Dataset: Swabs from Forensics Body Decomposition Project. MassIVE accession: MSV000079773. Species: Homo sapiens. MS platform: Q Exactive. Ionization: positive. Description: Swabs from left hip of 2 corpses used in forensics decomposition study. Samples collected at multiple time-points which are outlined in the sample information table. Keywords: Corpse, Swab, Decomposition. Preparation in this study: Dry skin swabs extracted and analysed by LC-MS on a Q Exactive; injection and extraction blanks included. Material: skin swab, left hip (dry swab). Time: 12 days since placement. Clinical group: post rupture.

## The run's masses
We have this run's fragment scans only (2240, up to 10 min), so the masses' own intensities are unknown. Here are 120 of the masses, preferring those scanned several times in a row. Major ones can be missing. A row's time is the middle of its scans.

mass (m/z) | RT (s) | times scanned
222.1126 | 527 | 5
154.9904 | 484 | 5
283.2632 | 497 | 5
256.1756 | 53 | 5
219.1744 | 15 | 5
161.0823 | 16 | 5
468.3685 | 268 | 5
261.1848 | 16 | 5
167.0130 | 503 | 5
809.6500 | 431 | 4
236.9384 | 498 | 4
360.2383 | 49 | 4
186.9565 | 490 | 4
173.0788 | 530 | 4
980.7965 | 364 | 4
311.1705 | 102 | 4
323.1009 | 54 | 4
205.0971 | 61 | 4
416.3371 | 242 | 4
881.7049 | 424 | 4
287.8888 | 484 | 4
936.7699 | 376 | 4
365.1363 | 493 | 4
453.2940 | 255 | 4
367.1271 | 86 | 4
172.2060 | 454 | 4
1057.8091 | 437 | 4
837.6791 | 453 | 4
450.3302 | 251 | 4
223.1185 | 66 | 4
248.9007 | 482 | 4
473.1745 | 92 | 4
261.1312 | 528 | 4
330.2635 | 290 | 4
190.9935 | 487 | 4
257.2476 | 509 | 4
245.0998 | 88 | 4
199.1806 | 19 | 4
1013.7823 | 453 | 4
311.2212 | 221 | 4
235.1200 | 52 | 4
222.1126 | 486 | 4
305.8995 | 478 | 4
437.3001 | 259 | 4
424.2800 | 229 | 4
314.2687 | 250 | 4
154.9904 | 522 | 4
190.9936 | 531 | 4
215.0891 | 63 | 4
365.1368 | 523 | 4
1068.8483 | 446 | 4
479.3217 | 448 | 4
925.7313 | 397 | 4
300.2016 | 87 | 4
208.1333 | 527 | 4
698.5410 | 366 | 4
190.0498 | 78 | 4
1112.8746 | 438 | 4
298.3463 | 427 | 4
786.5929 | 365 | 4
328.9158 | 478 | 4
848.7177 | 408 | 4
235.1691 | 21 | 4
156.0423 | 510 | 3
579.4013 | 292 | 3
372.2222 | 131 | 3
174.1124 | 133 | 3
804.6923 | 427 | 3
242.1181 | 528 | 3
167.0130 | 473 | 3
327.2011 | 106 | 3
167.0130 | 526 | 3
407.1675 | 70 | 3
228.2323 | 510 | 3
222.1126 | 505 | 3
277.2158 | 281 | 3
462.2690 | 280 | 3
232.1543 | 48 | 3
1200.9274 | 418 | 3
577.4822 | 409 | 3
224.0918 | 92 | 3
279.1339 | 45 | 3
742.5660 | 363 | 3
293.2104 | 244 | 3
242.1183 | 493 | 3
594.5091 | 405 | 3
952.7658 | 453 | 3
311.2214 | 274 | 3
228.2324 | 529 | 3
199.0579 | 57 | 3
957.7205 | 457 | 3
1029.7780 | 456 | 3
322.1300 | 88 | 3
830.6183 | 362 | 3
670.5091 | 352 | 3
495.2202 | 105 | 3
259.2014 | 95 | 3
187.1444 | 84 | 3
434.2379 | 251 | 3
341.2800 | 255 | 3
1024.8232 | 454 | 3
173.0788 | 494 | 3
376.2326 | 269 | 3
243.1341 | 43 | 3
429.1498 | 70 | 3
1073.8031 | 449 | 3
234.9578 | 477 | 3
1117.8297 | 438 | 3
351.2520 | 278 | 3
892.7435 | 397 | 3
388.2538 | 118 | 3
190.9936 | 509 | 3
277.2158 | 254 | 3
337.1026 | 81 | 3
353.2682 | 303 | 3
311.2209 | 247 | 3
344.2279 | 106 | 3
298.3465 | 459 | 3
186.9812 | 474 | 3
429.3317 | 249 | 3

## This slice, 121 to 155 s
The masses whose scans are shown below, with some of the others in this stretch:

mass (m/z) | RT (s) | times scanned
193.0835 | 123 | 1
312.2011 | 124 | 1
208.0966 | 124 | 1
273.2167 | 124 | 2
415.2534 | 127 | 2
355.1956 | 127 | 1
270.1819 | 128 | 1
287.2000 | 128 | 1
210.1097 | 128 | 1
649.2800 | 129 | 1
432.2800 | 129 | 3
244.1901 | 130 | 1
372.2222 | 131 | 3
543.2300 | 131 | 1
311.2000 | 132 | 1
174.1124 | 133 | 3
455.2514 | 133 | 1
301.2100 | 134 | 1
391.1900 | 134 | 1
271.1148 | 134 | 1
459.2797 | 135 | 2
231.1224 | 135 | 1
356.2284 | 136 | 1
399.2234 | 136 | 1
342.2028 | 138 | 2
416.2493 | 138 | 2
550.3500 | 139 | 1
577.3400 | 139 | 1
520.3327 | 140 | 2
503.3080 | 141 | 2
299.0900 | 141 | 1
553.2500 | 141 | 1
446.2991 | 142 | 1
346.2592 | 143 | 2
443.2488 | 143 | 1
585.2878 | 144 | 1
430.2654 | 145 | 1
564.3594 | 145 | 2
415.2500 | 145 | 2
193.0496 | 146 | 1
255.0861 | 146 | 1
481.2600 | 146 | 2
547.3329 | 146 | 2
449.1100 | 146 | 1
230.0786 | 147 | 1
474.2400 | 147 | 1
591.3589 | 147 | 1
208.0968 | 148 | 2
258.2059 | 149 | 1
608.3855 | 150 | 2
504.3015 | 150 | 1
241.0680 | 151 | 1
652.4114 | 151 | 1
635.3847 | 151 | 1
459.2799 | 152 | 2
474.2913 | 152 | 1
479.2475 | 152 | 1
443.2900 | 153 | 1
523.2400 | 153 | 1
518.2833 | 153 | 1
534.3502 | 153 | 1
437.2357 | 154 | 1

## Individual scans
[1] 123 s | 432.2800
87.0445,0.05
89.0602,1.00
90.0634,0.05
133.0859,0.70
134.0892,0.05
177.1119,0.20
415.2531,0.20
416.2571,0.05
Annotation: Likely Nonaethylene glycol, OCCOCCOCCOCCOCCOCCOCCOCCOCCO (C18H38O10, [M+NH4]+). Estimated probability 0.88.
Peak formulas, by exact mass:
87.0445 = C4H7O2+
89.0602 = C4H9O2+
177.1119 = C8H17O4+
415.2531 = C18H39O10+ loss of NH3
Chance of each structure for C18H38O10 [M+NH4]+:
Nonaethylene glycol, OCCOCCOCCOCCOCCOCCOCCOCCOCCO (0.88)
something else (0.12)

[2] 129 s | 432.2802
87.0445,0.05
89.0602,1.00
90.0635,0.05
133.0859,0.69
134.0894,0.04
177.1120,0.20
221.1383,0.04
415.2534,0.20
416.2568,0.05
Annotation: Likely Nonaethylene glycol, OCCOCCOCCOCCOCCOCCOCCOCCOCCO (C18H38O10, [M+NH4]+). Estimated probability 0.88.
Peak formulas, by exact mass:
87.0445 = C4H7O2+
89.0602 = C4H9O2+
177.1120 = C8H17O4+
221.1383 = C10H21O5+
415.2534 = C18H39O10+ loss of NH3
Chance of each structure for C18H38O10 [M+NH4]+:
Nonaethylene glycol, OCCOCCOCCOCCOCCOCCOCCOCCOCCO (0.88)
something else (0.12)

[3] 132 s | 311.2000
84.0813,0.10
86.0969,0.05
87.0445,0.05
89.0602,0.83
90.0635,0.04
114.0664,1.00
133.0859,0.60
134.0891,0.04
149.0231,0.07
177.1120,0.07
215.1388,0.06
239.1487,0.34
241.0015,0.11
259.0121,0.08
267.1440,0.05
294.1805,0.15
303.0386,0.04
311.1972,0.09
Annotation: Small ions: 89.0602 C4H9O2+, 87.0445 C4H7O2+, 84.0813 C5H10N+. Often a marker: 89.0602 (polyethylene glycol unit); isomers are possible. Formula: undetermined. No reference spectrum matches.

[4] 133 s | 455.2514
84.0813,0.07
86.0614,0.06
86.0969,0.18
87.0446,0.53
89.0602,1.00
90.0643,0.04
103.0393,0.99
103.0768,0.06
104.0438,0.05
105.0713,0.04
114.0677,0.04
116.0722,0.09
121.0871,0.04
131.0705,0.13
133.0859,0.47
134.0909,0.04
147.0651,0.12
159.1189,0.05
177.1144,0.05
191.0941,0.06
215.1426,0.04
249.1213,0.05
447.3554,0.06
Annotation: Small ions: 103.0393 C4H7O3+, 89.0602 C4H9O2+, 87.0446 C4H7O2+, 86.0969 C5H12N+, 84.0813 C5H10N+. Often a marker: 89.0602 (polyethylene glycol unit), 86.0969 (leucine or isoleucine immonium); isomers are possible. Candidate ion formulas, none certain: C21H35N4O7+ 0.09. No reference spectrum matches.

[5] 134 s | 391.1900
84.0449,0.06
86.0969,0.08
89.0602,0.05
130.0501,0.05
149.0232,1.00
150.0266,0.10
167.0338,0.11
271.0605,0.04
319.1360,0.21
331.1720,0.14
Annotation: C25H27O4+; most likely C25H26O4 as [M+H]+. No structure assigned. Estimated probability 0.80.
Peak formulas, by exact mass:
149.0232 = C8H5O3+
167.0338 = C8H7O4+
331.1720 = C23H23O2+ loss of C2H4O2

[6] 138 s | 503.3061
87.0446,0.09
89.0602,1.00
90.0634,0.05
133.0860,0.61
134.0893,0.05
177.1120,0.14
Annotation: Neutral formula C22H46O12 ([M+H]+); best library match undecaethylene glycol, SMILES OCCOCCOCCOCCOCCOCCOCCOCCOCCOCCOCCO.
Peak formulas, by exact mass:
87.0446 = C4H7O2+
89.0602 = C4H9O2+
177.1120 = C8H17O4+

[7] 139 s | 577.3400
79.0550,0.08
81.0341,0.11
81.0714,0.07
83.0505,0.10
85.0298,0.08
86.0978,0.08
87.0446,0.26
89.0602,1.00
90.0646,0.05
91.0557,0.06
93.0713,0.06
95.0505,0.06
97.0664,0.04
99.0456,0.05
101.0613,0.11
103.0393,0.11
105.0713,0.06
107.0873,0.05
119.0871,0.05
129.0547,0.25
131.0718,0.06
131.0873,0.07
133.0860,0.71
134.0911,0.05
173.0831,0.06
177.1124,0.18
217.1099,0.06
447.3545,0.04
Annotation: C25H53O14+; most likely C25H52O14 as [M+H]+. No structure assigned. Estimated probability 0.86.
Peak formulas, by exact mass:
79.0550 = C6H7+
81.0341 = C5H5O+
87.0446 = C4H7O2+
89.0602 = C4H9O2+
103.0393 = C4H7O3+
129.0547 = C6H9O3+
177.1124 = C8H17O4+

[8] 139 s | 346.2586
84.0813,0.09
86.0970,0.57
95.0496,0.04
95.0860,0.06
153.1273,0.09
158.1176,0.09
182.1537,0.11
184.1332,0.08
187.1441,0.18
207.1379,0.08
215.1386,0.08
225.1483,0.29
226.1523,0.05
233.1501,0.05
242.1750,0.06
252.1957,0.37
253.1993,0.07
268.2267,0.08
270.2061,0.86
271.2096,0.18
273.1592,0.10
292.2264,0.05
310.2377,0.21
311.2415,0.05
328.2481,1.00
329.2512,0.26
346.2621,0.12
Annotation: C18H36NO5+; most likely C18H35NO5 as [M+H]+. No structure assigned. A better scan would help confirm this. Estimated probability 0.83.
Peak formulas, by exact mass:
84.0813 = C5H10N+
86.0970 = C5H12N+
95.0496 = C6H7O+
95.0860 = C7H11+
153.1273 = C10H17O+
158.1176 = C8H16NO2+
182.1537 = C11H20NO+
184.1332 = C10H18NO2+
242.1750 = C13H24NO3+
252.1957 = C15H26NO2+
268.2267 = C16H30NO2+ loss of C2H6O3
270.2061 = C15H28NO3+ loss of C3H8O2
292.2264 = C18H30NO2+ loss of 3 H2O
310.2377 = C18H32NO3+ loss of 2 H2O
328.2481 = C18H34NO4+ loss of H2O
346.2621 = precursor
Chance of each structure for C18H35NO5 [M+H]+:
CC1CCCC(C)(O)CCCN(C)C(C)C(O)C(C)(O)COC1=O (0.05)
CC1CNC(C)C(O)C(C)(O)COC(=O)C(C)CCCC(C)(O)C1 (0.03)
CCC1OC(=O)C(C)CCCC(C)(O)CCCNC(C)C(O)C1O (0.03)
something else (0.89)

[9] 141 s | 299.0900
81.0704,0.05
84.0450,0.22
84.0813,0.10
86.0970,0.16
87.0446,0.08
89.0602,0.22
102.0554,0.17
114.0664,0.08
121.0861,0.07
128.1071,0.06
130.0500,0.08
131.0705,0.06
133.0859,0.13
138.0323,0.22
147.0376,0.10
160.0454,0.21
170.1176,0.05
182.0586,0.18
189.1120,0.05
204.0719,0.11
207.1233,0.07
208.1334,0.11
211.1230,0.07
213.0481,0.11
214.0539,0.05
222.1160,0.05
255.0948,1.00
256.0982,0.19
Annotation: Small ions: 130.0500 C5H8NO3+, 121.0861 C5H13O3+, 102.0554 C4H8NO2+, 89.0602 C4H9O2+, 87.0446 C4H7O2+, 86.0970 C5H12N+, 84.0813 C5H10N+, 84.0450 C4H6NO+. Often a marker: 89.0602 (polyethylene glycol unit), 86.0970 (leucine or isoleucine immonium), 84.0450 (glutamate or glutamine fragment); isomers are possible. Formula: undetermined. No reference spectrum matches.

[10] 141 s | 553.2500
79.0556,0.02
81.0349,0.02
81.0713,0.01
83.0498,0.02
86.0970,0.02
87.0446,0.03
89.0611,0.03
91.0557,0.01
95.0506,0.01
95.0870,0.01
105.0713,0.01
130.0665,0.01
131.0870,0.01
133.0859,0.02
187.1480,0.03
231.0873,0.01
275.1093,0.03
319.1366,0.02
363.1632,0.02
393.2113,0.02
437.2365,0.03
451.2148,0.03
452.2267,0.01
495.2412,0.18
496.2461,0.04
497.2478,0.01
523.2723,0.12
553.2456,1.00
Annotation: Small ions: 87.0446 C4H7O2+, 86.0970 C5H12N+, 83.0498 C5H7O+. Formula: undetermined. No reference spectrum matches.

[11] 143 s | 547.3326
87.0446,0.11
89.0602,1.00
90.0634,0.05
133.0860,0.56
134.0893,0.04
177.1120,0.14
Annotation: Likely dodecaethylene glycol, OCCOCCOCCOCCOCCOCCOCCOCCOCCOCCOCCOCCO (C24H50O13, [M+H]+). Estimated probability 0.84.
Peak formulas, by exact mass:
87.0446 = C4H7O2+
89.0602 = C4H9O2+
177.1120 = C8H17O4+
Chance of each structure for C24H50O13 [M+H]+:
dodecaethylene glycol, OCCOCCOCCOCCOCCOCCOCCOCCOCCOCCOCCOCCO (0.84)
something else (0.16)

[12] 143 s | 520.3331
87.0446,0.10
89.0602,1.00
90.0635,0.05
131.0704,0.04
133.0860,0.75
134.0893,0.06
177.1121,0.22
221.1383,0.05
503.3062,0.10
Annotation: Appears at about the same time as scan 6, and the two masses fit one molecule, C22H46O12, as [M+H]+ there and [M+NH4]+ here. [M+NH4]+, C22H46O12, OCCOCCOCCOCCOCCOCCOCCOCCOCCOCCOCCO, undecaethylene glycol [level 2].
Peak formulas, by exact mass:
87.0446 = C4H7O2+
89.0602 = C4H9O2+
131.0704 = C6H11O3+
177.1121 = C8H17O4+
221.1383 = C10H21O5+
503.3062 = C22H47O12+ loss of NH3

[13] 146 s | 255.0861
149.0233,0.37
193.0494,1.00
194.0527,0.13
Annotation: C12H15O6+; most likely C12H14O6 as [M+H]+. No structure assigned. Estimated probability 0.99.
Peak formulas, by exact mass:
149.0233 = C8H5O3+
193.0494 = C10H9O4+ loss of C2H6O2
Chance of each structure for C12H14O6 [M+H]+:
Bis(2-Hydroxyethyl) terephthalate, O=C(OCCO)c1ccc(C(=O)OCCO)cc1 (0.31)
bis(2-hydroxyethyl) benzene-1,2-dicarboxylate, O=C(OCCO)c1ccccc1C(=O)OCCO (0.16)
something else (0.53)

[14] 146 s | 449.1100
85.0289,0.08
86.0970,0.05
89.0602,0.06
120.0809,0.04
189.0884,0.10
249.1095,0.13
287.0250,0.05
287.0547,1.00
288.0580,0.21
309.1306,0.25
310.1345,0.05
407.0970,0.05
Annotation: Small ions: 89.0602 C4H9O2+, 86.0970 C5H12N+, 85.0289 C4H5O2+. Formula: undetermined. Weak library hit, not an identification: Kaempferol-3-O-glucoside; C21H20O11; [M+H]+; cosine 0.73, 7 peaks.

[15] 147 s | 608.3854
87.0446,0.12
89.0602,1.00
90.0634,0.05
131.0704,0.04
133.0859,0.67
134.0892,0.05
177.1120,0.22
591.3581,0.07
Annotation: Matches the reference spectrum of HO-PEG13-OH. Formula C26H54O14, ion [M+NH4]+, structure OCCOCCOCCOCCOCCOCCOCCOCCOCCOCCOCCOCCOCCO.
Peak formulas, by exact mass:
87.0446 = C4H7O2+
89.0602 = C4H9O2+
177.1120 = C8H17O4+

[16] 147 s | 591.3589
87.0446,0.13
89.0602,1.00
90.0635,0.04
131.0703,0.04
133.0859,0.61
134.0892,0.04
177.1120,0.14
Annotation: Comes out with scan 15, and together they fit one molecule, C26H54O14, as [M+NH4]+ there and [M+H]+ here. C26H54O14, seen as [M+H]+. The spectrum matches HO-PEG13-OH, OCCOCCOCCOCCOCCOCCOCCOCCOCCOCCOCCOCCOCCO (MSI level 2).
Peak formulas, by exact mass:
87.0446 = C4H7O2+
89.0602 = C4H9O2+
131.0703 = C6H11O3+
177.1120 = C8H17O4+

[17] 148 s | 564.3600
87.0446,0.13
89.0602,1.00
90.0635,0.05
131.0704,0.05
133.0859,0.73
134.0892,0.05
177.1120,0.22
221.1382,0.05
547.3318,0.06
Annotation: Appears at about the same time as scan 11, and the two masses fit one molecule, C24H50O13, as [M+H]+ there and [M+NH4]+ here. dodecaethylene glycol, C24H50O13, [M+NH4]+, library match (level 2). SMILES OCCOCCOCCOCCOCCOCCOCCOCCOCCOCCOCCOCCO.
Peak formulas, by exact mass:
87.0446 = C4H7O2+
89.0602 = C4H9O2+
131.0704 = C6H11O3+
177.1120 = C8H17O4+
221.1382 = C10H21O5+
547.3318 = C24H51O13+ loss of NH3

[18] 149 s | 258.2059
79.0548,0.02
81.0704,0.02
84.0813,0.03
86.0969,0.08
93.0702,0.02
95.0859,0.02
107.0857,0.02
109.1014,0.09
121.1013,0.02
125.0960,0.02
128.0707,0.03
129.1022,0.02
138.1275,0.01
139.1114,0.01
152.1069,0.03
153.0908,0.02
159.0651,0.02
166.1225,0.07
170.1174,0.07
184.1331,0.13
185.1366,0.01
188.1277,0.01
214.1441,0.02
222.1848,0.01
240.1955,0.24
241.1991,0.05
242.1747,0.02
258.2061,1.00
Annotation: C14H28NO3+; most likely C14H27NO3 as [M+H]+. No structure assigned. Estimated probability 0.94.
Peak formulas, by exact mass:
79.0548 = C6H7+
81.0704 = C6H9+
84.0813 = C5H10N+
86.0969 = C5H12N+
93.0702 = C7H9+
95.0859 = C7H11+
107.0857 = C8H11+
109.1014 = C8H13+
121.1013 = C9H13+
125.0960 = C8H13O+
128.0707 = C6H10NO2+
138.1275 = C9H16N+
139.1114 = C9H15O+
170.1174 = C9H16NO2+ loss of C5H12O
184.1331 = C10H18NO2+ loss of C4H10O
188.1277 = C9H18NO3+ loss of C5H10
214.1441 = C11H20NO3+ loss of C3H8
222.1848 = C14H24NO+ loss of 2 H2O
240.1955 = C14H26NO2+ loss of H2O
242.1747 = C13H24NO3+ loss of CH4
258.2061 = precursor

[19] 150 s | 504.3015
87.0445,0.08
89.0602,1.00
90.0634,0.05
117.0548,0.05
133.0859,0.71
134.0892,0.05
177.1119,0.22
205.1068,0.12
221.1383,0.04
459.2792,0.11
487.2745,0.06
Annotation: C21H46NO12+; most likely C21H42O12 as [M+NH4]+. No structure assigned. Estimated probability 0.98.
Peak formulas, by exact mass:
87.0445 = C4H7O2+
89.0602 = C4H9O2+
117.0548 = C5H9O3+
177.1119 = C8H17O4+
205.1068 = C9H17O5+
221.1383 = C10H21O5+
459.2792 = C20H43O11+ loss of CH3NO
487.2745 = C21H43O12+ loss of NH3
Chance of each structure for C21H42O12 [M+NH4]+:
O=C(O)CCOCCOCCOCCOCCOCCOCCOCCOCCOCCO (0.15)
COC(=O)COCCOCCOCCOCCOCCOCCOCCOCCOCCO (0.07)
something else (0.78)

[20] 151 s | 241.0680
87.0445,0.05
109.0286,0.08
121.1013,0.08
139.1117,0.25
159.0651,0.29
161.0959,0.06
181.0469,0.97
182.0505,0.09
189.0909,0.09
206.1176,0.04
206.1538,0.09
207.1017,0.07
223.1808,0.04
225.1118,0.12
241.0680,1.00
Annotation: C9H14NaO6+; most likely C9H14O6 as [M+Na]+. No structure assigned. Estimated probability 0.99.
Peak formulas, by exact mass:
87.0445 = C4H7O2+
109.0286 = C6H5O2+
159.0651 = C7H11O4+ loss of C2H3NaO2
181.0469 = C7H10NaO4+ loss of C2H4O2
241.0680 = precursor
Chance of each structure for C9H14O6 [M+Na]+:
triacetin, CC(=O)OCC(COC(C)=O)OC(C)=O (0.17)
something else (0.83)

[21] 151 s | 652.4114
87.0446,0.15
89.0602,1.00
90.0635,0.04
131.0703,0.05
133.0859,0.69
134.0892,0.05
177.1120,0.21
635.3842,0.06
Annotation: [M+NH4]+ of C28H58O15. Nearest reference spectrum HO-PEG14-OH, OCCOCCOCCOCCOCCOCCOCCOCCOCCOCCOCCOCCOCCOCCO; the fit is partial, so an isomer is as likely.
Peak formulas, by exact mass:
87.0446 = C4H7O2+
89.0602 = C4H9O2+
131.0703 = C6H11O3+
177.1120 = C8H17O4+

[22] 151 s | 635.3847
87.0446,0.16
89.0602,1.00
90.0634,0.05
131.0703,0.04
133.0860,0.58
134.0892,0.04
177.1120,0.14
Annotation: Appears at about the same time as scan 21, and together they fit one molecule, C28H58O15, as [M+NH4]+ there and [M+H]+ here. Likely HO-PEG14-OH, OCCOCCOCCOCCOCCOCCOCCOCCOCCOCCOCCOCCOCCOCCO (C28H58O15, [M+H]+). Estimated probability 0.83. Class: Organooxygen compounds.
Peak formulas, by exact mass:
87.0446 = C4H7O2+
89.0602 = C4H9O2+
131.0703 = C6H11O3+
177.1120 = C8H17O4+
Chance of each structure for C28H58O15 [M+H]+:
HO-PEG14-OH, OCCOCCOCCOCCOCCOCCOCCOCCOCCOCCOCCOCCOCCOCCO (0.83)
something else (0.17)

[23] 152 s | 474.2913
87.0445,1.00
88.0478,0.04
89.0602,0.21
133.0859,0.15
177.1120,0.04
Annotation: C20H44NO11+; most likely C20H40O11 as [M+NH4]+. No structure assigned. Estimated probability 1.00.
Peak formulas, by exact mass:
87.0445 = C4H7O2+
89.0602 = C4H9O2+
177.1120 = C8H17O4+
Chance of each structure for C20H40O11 [M+NH4]+:
CC(=O)OCCOCCOCCOCCOCCOCCOCCOCCOCCO (in silico) (0.23)
something else (0.77)

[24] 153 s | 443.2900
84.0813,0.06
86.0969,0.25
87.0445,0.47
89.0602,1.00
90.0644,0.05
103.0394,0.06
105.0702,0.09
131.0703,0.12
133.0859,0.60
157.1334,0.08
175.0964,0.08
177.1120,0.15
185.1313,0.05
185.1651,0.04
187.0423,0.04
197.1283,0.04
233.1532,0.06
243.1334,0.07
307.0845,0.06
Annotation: Small ions: 105.0702 C8H9+, 103.0394 C4H7O3+, 89.0602 C4H9O2+, 87.0445 C4H7O2+, 86.0969 C5H12N+, 84.0813 C5H10N+. Often a marker: 89.0602 (polyethylene glycol unit), 86.0969 (leucine or isoleucine immonium); isomers are possible. Formula: undetermined. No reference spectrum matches.

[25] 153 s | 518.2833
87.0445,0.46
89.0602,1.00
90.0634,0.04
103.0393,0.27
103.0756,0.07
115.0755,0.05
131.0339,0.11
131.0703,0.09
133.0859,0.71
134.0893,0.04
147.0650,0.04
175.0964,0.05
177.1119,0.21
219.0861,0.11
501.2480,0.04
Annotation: C21H44NO13+; most likely C21H40O13 as [M+NH4]+. No structure assigned. Estimated probability 0.94.
Peak formulas, by exact mass:
87.0445 = C4H7O2+
89.0602 = C4H9O2+
103.0393 = C4H7O3+
103.0756 = C5H11O2+
115.0755 = C6H11O2+
131.0339 = C5H7O4+
131.0703 = C6H11O3+
147.0650 = C6H11O4+
175.0964 = C8H15O4+
177.1119 = C8H17O4+
219.0861 = C9H15O6+

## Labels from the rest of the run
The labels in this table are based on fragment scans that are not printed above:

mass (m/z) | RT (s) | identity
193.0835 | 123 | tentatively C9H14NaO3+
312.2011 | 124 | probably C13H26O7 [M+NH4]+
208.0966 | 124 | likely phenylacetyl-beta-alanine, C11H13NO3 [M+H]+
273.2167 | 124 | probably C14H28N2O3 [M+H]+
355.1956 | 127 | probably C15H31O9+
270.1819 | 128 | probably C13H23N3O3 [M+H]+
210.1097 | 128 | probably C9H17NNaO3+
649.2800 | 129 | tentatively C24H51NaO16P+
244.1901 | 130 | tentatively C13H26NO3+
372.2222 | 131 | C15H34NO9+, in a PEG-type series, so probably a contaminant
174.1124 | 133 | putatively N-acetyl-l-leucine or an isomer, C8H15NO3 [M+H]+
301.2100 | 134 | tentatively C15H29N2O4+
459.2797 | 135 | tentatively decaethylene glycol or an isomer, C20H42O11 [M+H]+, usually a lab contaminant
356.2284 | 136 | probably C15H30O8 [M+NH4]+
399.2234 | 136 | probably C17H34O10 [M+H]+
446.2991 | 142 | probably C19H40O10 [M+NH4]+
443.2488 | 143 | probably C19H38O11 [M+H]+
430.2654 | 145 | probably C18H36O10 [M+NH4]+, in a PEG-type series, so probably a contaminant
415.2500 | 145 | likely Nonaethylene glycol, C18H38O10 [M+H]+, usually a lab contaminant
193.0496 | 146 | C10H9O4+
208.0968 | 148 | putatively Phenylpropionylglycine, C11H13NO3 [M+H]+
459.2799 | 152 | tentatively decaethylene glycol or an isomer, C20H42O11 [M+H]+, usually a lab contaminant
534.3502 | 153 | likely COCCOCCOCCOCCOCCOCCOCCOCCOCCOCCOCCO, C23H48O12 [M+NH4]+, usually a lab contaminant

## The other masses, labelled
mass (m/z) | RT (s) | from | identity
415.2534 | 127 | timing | probably [M+H]+ of the molecule that gives 432.2800 (likely Nonaethylene glycol), usually a lab contaminant
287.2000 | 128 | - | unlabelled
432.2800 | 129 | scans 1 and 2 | likely Nonaethylene glycol, C18H38O10 [M+NH4]+, usually a lab contaminant
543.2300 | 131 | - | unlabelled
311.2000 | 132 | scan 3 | unlabelled
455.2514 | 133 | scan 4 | unlabelled
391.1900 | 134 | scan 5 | probably C25H26O4 [M+H]+
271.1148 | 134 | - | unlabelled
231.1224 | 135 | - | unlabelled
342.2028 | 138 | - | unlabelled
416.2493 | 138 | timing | probably [M+NH4]+ of the molecule that gives 399.2234 (C17H34O10)
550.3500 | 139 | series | likely an ethoxylated polymer, in a series with steps of C2H4O
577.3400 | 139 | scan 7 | probably C25H52O14 [M+H]+
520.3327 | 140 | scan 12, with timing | probably [M+NH4]+ of the molecule that gives 503.3080 (putatively undecaethylene glycol), usually a lab contaminant
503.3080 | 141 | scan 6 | putatively undecaethylene glycol, C22H46O12 [M+H]+, usually a lab contaminant
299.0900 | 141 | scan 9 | unlabelled
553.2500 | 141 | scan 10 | unlabelled
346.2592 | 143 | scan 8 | probably C18H35NO5 [M+H]+
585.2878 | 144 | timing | probably [M+K]+ of the molecule that gives 547.3329 (likely dodecaethylene glycol), usually a lab contaminant
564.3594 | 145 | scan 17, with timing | probably [M+NH4]+ of the molecule that gives 547.3329 (likely dodecaethylene glycol), usually a lab contaminant
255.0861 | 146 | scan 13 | probably C12H14O6 [M+H]+
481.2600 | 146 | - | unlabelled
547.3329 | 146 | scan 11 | likely dodecaethylene glycol, C24H50O13 [M+H]+, usually a lab contaminant
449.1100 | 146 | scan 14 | unlabelled
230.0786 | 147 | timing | probably [M+Na]+ of the molecule that gives 208.0968 (putatively Phenylpropionylglycine)
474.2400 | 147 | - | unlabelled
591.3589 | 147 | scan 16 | putatively HO-PEG13-OH, C26H54O14 [M+H]+, usually a lab contaminant
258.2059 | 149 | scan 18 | probably C14H27NO3 [M+H]+
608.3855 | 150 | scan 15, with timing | probably [M+NH4]+ of the molecule that gives 591.3589 (putatively HO-PEG13-OH), usually a lab contaminant
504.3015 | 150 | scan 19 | probably C21H42O12 [M+NH4]+, in a PEG-type series, so probably a contaminant
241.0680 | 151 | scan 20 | probably C9H14O6 [M+Na]+
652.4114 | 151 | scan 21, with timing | probably [M+NH4]+ of the molecule that gives 635.3847 (likely HO-PEG14-OH), usually a lab contaminant
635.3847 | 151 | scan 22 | likely HO-PEG14-OH, C28H58O15 [M+H]+, usually a lab contaminant
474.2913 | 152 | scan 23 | probably C20H40O11 [M+NH4]+, in a PEG-type series, so probably a contaminant
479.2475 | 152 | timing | probably [M+Na]+ of the molecule that gives 474.2913 (C20H40O11), in a PEG-type series, so probably a contaminant
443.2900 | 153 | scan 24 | unlabelled
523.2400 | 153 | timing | probably [M+Na]+ of the molecule that gives 518.2833 (C21H40O13)
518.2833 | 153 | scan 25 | probably C21H40O13 [M+NH4]+
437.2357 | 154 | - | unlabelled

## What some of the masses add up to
- At 129 s, 2 masses probably come from one molecule, likely Nonaethylene glycol (C18H38O10), usually a lab contaminant: 432.2800 [M+NH4]+ and 415.2534 [M+H]+.
- At 136 s, 2 masses probably come from one molecule, C17H34O10: 399.2234 [M+H]+ and 416.2493 [M+NH4]+.
- At 141 s, 2 masses probably come from one molecule, putatively undecaethylene glycol (C22H46O12), usually a lab contaminant: 503.3080 [M+H]+ and 520.3327 [M+NH4]+.
- At 146 s, 3 masses probably come from one molecule, likely dodecaethylene glycol (C24H50O13), usually a lab contaminant: 547.3329 [M+H]+, 564.3594 [M+NH4]+ and 585.2878 [M+K]+.
- At 147 s, 2 masses probably come from one molecule, putatively HO-PEG13-OH (C26H54O14), usually a lab contaminant: 591.3589 [M+H]+ and 608.3855 [M+NH4]+.
- At 148 s, 2 masses probably come from one molecule, putatively Phenylpropionylglycine (C11H13NO3): 208.0968 [M+H]+ and 230.0786 [M+Na]+.
- At 151 s, 2 masses probably come from one molecule, likely HO-PEG14-OH (C28H58O15), usually a lab contaminant: 635.3847 [M+H]+ and 652.4114 [M+NH4]+.
- At 152 s, 2 masses probably come from one molecule, C20H40O11, in a PEG-type series, so probably a contaminant: 474.2913 [M+NH4]+ and 479.2475 [M+Na]+.
- At 153 s, 2 masses probably come from one molecule, C21H40O13: 518.2833 [M+NH4]+ and 523.2400 [M+Na]+.